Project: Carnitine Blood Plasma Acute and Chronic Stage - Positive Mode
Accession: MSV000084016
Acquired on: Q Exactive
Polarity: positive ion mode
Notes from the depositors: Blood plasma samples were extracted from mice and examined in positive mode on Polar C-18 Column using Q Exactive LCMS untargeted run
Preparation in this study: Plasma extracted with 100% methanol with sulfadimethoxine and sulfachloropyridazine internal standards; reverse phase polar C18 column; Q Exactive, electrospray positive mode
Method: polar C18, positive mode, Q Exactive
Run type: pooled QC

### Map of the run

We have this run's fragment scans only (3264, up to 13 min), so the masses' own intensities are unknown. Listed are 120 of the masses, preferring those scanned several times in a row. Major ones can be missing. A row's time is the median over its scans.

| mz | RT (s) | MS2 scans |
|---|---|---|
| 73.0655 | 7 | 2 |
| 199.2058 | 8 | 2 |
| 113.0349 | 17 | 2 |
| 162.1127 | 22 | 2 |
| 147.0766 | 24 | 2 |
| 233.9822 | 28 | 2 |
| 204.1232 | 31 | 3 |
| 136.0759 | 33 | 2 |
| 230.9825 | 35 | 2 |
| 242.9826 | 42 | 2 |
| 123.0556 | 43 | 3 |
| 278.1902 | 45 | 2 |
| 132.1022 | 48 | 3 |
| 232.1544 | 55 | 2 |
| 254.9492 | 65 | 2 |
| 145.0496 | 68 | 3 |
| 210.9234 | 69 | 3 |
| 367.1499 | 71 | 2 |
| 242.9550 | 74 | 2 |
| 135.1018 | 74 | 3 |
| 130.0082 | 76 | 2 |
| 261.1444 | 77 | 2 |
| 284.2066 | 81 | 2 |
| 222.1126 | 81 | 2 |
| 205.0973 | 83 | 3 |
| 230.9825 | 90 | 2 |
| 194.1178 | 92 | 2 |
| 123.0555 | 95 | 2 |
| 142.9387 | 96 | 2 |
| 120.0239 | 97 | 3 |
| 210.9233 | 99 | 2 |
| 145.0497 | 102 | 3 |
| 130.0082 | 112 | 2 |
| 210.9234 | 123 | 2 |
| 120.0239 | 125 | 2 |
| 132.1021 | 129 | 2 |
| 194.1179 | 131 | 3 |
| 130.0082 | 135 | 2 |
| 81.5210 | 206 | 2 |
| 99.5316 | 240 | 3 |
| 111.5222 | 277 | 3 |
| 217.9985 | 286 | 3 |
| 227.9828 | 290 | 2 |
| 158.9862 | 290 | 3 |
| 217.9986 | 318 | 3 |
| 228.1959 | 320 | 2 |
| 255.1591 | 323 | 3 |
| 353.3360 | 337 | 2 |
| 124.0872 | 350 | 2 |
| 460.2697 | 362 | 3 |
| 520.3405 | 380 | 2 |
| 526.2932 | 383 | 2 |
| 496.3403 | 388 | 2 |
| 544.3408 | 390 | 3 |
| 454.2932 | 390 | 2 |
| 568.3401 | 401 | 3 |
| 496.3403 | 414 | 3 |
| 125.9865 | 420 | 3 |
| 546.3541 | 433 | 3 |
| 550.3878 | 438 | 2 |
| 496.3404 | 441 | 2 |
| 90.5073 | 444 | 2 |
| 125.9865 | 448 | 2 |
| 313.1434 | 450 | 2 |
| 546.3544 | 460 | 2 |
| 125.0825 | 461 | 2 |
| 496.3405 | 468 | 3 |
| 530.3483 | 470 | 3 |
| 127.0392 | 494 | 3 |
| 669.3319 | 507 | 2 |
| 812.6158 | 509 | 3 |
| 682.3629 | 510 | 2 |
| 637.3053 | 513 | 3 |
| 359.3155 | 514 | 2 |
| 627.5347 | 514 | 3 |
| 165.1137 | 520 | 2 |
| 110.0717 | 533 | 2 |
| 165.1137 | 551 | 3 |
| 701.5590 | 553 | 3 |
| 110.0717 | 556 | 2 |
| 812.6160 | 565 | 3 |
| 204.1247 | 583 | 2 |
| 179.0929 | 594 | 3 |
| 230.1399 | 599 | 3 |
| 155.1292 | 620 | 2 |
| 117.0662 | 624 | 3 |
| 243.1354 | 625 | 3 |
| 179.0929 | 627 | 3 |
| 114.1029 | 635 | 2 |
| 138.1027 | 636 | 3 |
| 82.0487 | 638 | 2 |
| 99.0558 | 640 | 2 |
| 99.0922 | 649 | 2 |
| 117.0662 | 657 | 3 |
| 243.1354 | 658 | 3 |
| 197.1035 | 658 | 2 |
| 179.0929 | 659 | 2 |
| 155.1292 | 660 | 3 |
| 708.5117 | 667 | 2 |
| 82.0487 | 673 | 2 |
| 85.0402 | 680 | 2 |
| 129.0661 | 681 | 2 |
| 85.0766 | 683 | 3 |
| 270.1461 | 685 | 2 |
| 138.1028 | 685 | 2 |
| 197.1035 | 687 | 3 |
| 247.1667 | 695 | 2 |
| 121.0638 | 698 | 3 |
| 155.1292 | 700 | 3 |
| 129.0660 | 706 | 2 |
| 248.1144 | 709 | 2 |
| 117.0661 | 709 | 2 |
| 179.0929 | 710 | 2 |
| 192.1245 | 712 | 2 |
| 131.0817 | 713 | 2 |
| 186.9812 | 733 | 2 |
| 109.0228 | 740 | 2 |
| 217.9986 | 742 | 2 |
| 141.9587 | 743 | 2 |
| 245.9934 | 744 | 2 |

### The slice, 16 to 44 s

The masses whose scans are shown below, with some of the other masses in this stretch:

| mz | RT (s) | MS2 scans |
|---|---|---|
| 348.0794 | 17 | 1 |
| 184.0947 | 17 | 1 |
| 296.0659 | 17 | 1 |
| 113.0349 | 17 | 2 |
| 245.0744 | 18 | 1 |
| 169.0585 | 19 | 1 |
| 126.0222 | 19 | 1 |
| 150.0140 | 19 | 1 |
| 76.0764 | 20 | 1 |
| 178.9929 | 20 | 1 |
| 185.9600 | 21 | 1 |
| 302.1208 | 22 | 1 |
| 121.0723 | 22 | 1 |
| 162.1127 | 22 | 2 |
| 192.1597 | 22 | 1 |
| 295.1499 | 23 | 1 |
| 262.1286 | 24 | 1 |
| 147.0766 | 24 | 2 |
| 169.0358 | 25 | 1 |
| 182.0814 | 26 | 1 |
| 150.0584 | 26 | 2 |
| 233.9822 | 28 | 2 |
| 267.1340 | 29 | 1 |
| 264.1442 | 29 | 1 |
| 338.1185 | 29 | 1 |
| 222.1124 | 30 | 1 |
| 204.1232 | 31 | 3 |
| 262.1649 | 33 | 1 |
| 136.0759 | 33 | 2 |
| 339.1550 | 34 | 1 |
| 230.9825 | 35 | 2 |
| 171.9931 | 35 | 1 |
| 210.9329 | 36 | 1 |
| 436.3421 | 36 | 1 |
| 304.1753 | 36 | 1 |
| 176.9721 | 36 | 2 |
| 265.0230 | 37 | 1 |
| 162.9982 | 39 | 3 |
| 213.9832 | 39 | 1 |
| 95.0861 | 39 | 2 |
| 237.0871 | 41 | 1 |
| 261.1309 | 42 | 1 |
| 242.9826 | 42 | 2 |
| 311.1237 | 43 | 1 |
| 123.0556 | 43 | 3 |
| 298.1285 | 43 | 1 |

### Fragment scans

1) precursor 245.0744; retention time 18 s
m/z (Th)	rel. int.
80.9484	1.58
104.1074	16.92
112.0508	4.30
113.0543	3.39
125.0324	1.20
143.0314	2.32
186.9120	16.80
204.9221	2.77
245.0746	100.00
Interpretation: Fragments with one fitting formula: 112.0508 C4H6N3O+.

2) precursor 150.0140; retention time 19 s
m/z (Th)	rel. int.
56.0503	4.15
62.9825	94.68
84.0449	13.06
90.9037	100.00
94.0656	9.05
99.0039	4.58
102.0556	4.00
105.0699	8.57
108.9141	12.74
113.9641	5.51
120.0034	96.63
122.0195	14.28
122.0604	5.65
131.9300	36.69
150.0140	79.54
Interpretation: Losses from the precursor: CO to 122.0195, CH2O to 120.0034.

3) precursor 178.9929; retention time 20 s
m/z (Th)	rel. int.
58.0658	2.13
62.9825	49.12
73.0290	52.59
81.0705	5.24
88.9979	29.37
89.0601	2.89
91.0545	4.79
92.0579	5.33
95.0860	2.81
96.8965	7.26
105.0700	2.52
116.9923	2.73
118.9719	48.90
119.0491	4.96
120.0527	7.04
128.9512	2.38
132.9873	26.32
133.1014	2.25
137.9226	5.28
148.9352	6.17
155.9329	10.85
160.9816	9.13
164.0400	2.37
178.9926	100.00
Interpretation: Losses from the precursor: H2O to 160.9816, CH2O2 to 132.9873, C2H4O2 to 118.9719.

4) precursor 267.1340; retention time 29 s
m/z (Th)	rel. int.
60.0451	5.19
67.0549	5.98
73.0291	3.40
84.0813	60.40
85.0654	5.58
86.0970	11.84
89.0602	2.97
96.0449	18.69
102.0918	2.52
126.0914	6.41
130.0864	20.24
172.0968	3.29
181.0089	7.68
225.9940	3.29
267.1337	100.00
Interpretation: Likely formula C13H19N2O4 ([M]+, ion C13H19N2O4+). (p = 0.87).
Peak formulas, by exact mass:
  60.0451 C2H6NO+
  67.0549 C5H7+
  73.0291 C3H5O2+ (C10H14N2O2 lost)
  84.0813 C5H10N+ (C8H9NO4 lost)
  85.0654 C5H9O+ (C8H10N2O3 lost)
  86.0970 C5H12N+ (C8H7NO4 lost)
  89.0602 C4H9O2+ (C9H10N2O2 lost)
  96.0449 C5H6NO+ (C8H13NO3 lost)
  102.0918 C5H12NO+ (C8H7NO3 lost)
  126.0914 C7H12NO+ (C6H7NO3 lost)
  130.0864 C6H12NO2+ (C7H7NO2 lost)
  172.0968 C8H14NO3+ (C5H5NO lost)
  267.1337 precursor
Possible structures for C13H19N2O4 [M]+ (probability):
  CC(=O)NC(CCCC[n+]1cccc(O)c1)C(=O)O (in silico): 23%
  not listed: 77%

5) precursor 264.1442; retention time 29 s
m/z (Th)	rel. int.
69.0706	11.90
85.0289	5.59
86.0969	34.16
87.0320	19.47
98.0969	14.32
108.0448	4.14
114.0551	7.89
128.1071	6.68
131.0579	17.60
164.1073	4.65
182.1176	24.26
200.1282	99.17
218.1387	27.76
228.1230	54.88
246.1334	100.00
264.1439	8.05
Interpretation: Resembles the [M+H]+ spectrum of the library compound (CC(C)CC(NC(C=O)C(O)C(O)C(O)CO)C(=O)O, m/z 294.1547); the precursor differs by -CH2O. 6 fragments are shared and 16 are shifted. So [M+H]+ of C11H21NO6. The link is tentative.
Peak formulas, by exact mass:
  85.0289 C4H5O2+ (C7H17NO4 lost)
  86.0969 C5H12N+ (C6H10O6 lost)
  98.0969 C6H12N+ (C5H10O6 lost)
  114.0551 C5H8NO2+ (C6H14O4 lost)
  128.1071 C7H14NO+ (C4H8O5 lost)
  164.1073 C10H14NO+
  182.1176 C10H16NO2+
  200.1282 C10H18NO3+ (CH2O2 + H2O lost)
  218.1387 C10H20NO4+ (CH2O2 lost)
  228.1230 C11H18NO4+ (2 H2O lost)
  246.1334 C11H20NO5+ (H2O lost)
  264.1439 precursor

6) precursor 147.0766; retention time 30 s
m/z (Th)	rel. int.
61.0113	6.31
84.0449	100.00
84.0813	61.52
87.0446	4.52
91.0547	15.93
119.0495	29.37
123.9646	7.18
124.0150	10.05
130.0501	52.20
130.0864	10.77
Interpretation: [M+H]+ of C5H10N2O3: Glutamine, NC(=O)CCC(N)C(=O)O. (p = 0.92).
Peak formulas, by exact mass:
  84.0449 C4H6NO+ (CH5NO2 lost)
  87.0446 C4H7O2+ (CH4N2O lost)
  130.0501 C5H8NO3+ (NH3 lost)
Possible structures for C5H10N2O3 [M+H]+ (probability):
  Glutamine, NC(=O)CCC(N)C(=O)O: 92%
  not listed: 8%

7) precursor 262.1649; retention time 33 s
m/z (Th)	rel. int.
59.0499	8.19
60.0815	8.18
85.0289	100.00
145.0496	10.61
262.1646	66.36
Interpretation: Fragments are those of a acylcarnitine. Mass fits CAR 5:0;O, C12H23NO5, as [M+H]+. The places of the oxygens and of any double bond are not determined.
Peak formulas, by exact mass:
  59.0499 C3H7O+
  60.0815 C3H10N+
  85.0289 C4H5O2+ (C8H19NO3 lost)
  145.0496 C6H9O4+ (C6H15NO lost)
  262.1646 precursor

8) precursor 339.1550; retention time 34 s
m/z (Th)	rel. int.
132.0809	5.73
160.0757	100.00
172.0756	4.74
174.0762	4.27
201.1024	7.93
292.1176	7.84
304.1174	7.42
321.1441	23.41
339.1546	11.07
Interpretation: Likely formula C16H22N2O6 ([M+H]+, ion C16H23N2O6+). (p = 1.00).
Peak formulas, by exact mass:
  132.0809 C9H10N+
  160.0757 C10H10NO+ (C6H13NO5 lost)
  172.0756 C11H10NO+ (C5H13NO5 lost)
  174.0762 C7H12NO4+ (C9H11NO2 lost)
  201.1024 C12H13N2O+ (C4H10O5 lost)
  339.1546 precursor
Possible structures for C16H22N2O6 [M+H]+ (probability):
  Oc1ccc2[nH]cc(CCNCC3(O)OCC(O)C(O)C3O)c2c1: 11%
  OCC1OC(O)C(NCCc2c[nH]c3ccc(O)cc23)C(O)C1O (in silico): 4%
  OCC1OC(NCCc2c[nH]c3ccc(O)cc23)C(O)C(O)C1O (in silico): 4%
  not listed: 81%

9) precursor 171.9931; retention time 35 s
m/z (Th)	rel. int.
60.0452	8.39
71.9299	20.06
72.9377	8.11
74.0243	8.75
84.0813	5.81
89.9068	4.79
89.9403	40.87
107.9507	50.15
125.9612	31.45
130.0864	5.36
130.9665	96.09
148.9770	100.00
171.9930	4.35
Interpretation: Likely inorganic or metal-containing ion. (p = 0.80)

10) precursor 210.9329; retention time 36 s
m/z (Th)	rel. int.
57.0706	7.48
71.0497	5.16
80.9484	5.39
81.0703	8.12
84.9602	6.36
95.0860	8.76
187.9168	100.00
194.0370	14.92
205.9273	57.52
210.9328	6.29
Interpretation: Probably not a sample metabolite as such: iron adduct ion, FeC7H2NO2Na+. This scan alone may not settle the call. (p = 0.88)

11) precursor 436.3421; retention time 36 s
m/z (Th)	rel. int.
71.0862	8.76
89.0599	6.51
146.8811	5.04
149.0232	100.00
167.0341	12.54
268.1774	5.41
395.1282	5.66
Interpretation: Likely formula C26H42O4 ([M+NH4]+, ion C26H46NO4+). (p = 0.81).
Peak formulas, by exact mass:
  71.0862 C5H11+
  149.0232 C8H5O3+
  167.0341 C8H7O4+
Possible structures for C26H42O4 [M+NH4]+ (probability):
  Dinonyl phthalate, CCCCCCCCCOC(=O)c1ccccc1C(=O)OCCCCCCCCC: 10%
  dinonan-2-yl benzene-1,3-dicarboxylate, CCCCCCCC(C)OC(=O)c1cccc(C(=O)OC(C)CCCCCCC)c1: 3%
  Di(2,6-dimethyl-4-heptyl) phthalate, CC(C)CC(CC(C)C)OC(=O)c1ccccc1C(=O)OC(CC(C)C)CC(C)C: 3%
  not listed: 84%

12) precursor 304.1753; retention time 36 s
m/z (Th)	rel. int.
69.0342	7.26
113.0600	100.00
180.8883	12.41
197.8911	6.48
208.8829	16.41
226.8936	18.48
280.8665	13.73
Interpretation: [M+NH4]+ of C14H22O6, probably C=C(C)C(=O)OCCOCCOCCOC(=O)C(=C)C. (p = 0.74).
Peak formulas, by exact mass:
  69.0342 C4H5O+
  113.0600 C6H9O2+ (C8H17NO4 lost)
Possible structures for C14H22O6 [M+NH4]+ (probability):
  C=C(C)C(=O)OCCOCCOCCOC(=O)C(=C)C: 74%
  not listed: 26%

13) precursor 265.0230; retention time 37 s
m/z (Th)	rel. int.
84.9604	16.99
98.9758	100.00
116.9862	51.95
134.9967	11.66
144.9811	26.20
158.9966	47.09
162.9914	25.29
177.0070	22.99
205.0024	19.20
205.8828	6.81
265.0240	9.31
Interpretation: Probably not a sample metabolite as such: calcium adduct ion, CaC7H13O8+. (p = 0.92)

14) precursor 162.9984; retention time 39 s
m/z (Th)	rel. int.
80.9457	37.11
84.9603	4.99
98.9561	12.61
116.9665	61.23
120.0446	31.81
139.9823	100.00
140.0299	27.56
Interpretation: Likely inorganic or metal-containing ion. (p = 0.80)

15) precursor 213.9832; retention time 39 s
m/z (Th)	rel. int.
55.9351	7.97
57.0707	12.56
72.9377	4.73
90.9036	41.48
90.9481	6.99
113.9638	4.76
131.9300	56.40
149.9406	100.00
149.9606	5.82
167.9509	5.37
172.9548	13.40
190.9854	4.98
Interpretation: Likely inorganic or metal-containing ion. (p = 0.80)

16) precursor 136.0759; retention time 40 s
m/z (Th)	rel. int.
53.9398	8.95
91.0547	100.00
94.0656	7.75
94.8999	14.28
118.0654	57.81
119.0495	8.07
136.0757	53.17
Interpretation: Ion formula C8H10NO+; adduct and structure open. May be an in-source fragment. (p = 1.00).
Peak formulas, by exact mass:
  91.0547 C7H7+ (CH3NO lost)
  94.0656 C6H8N+ (C2H2O lost)
  118.0654 C8H8N+ (H2O lost)
  119.0495 C8H7O+ (NH3 lost)
  136.0757 precursor

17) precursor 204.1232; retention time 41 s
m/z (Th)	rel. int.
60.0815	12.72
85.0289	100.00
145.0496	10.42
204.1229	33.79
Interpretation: Ion formula C9H18NO4+; adduct and structure open. (p = 1.00).
Peak formulas, by exact mass:
  60.0815 C3H10N+ (C6H8O4 lost)
  85.0289 C4H5O2+ (C5H13NO2 lost)
  145.0496 C6H9O4+ (C3H9N lost)
  204.1229 precursor

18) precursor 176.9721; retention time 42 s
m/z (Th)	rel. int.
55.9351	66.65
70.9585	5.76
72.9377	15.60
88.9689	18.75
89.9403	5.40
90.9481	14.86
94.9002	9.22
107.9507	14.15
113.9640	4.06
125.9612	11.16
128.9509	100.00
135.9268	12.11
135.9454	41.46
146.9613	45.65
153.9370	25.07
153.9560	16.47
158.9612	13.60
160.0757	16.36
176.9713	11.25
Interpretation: Likely inorganic or metal-containing ion. (p = 0.80)

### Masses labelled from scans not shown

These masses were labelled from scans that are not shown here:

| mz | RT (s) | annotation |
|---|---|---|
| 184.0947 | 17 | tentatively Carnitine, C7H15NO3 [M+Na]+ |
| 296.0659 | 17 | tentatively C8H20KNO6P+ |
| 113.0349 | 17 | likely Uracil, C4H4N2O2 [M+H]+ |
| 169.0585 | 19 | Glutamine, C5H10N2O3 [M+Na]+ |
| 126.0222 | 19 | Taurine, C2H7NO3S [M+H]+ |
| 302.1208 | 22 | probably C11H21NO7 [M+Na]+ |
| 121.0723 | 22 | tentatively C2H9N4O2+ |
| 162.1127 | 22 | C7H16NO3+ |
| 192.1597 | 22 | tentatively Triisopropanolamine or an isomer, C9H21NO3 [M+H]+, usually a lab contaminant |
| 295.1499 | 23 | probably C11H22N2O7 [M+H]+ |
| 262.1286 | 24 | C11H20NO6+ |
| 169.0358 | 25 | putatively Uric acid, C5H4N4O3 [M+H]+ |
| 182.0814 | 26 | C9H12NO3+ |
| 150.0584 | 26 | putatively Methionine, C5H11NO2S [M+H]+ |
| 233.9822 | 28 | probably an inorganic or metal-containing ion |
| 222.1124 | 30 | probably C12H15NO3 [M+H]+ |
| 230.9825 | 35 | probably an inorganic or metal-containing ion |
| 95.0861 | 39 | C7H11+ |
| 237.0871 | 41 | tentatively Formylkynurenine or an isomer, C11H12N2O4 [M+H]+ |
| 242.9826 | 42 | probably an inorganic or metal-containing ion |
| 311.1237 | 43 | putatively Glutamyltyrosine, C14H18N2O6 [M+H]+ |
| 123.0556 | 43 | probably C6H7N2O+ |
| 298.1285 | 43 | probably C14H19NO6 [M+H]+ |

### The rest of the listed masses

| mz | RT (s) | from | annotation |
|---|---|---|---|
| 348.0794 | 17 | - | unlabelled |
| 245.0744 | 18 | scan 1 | unlabelled |
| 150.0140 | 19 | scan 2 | unlabelled |
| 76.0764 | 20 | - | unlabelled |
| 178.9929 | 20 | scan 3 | unlabelled |
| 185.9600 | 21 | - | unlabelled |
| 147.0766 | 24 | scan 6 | Glutamine, C5H10N2O3 [M+H]+ |
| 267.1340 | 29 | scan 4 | probably C13H19N2O4 [M]+ |
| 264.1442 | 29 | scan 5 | probably C11H21NO6 [M+H]+ |
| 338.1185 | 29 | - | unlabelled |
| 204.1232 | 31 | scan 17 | C9H18NO4+ |
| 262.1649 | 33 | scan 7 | CAR 5:0;O, C12H23NO5 [M+H]+ |
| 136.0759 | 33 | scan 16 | C8H10NO+ |
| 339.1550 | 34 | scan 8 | probably C16H22N2O6 [M+H]+ |
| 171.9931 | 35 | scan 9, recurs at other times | probably an inorganic or metal-containing ion (perhaps background, or a peak's tail) |
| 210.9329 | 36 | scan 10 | probably an iron adduct ion |
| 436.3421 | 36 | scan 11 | probably C26H42O4 [M+NH4]+ |
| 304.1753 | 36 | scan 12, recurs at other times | likely C=C(C)C(=O)OCCOCCOCCOC(=O)C(=C)C, C14H22O6 [M+NH4]+, usually a lab contaminant (perhaps background, or a peak's tail) |
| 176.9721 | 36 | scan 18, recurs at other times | probably an inorganic or metal-containing ion (perhaps background, or a peak's tail) |
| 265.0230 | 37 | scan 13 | probably a calcium adduct ion |
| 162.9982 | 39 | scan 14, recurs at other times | probably an inorganic or metal-containing ion (perhaps background, or a peak's tail) |
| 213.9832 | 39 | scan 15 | probably an inorganic or metal-containing ion |
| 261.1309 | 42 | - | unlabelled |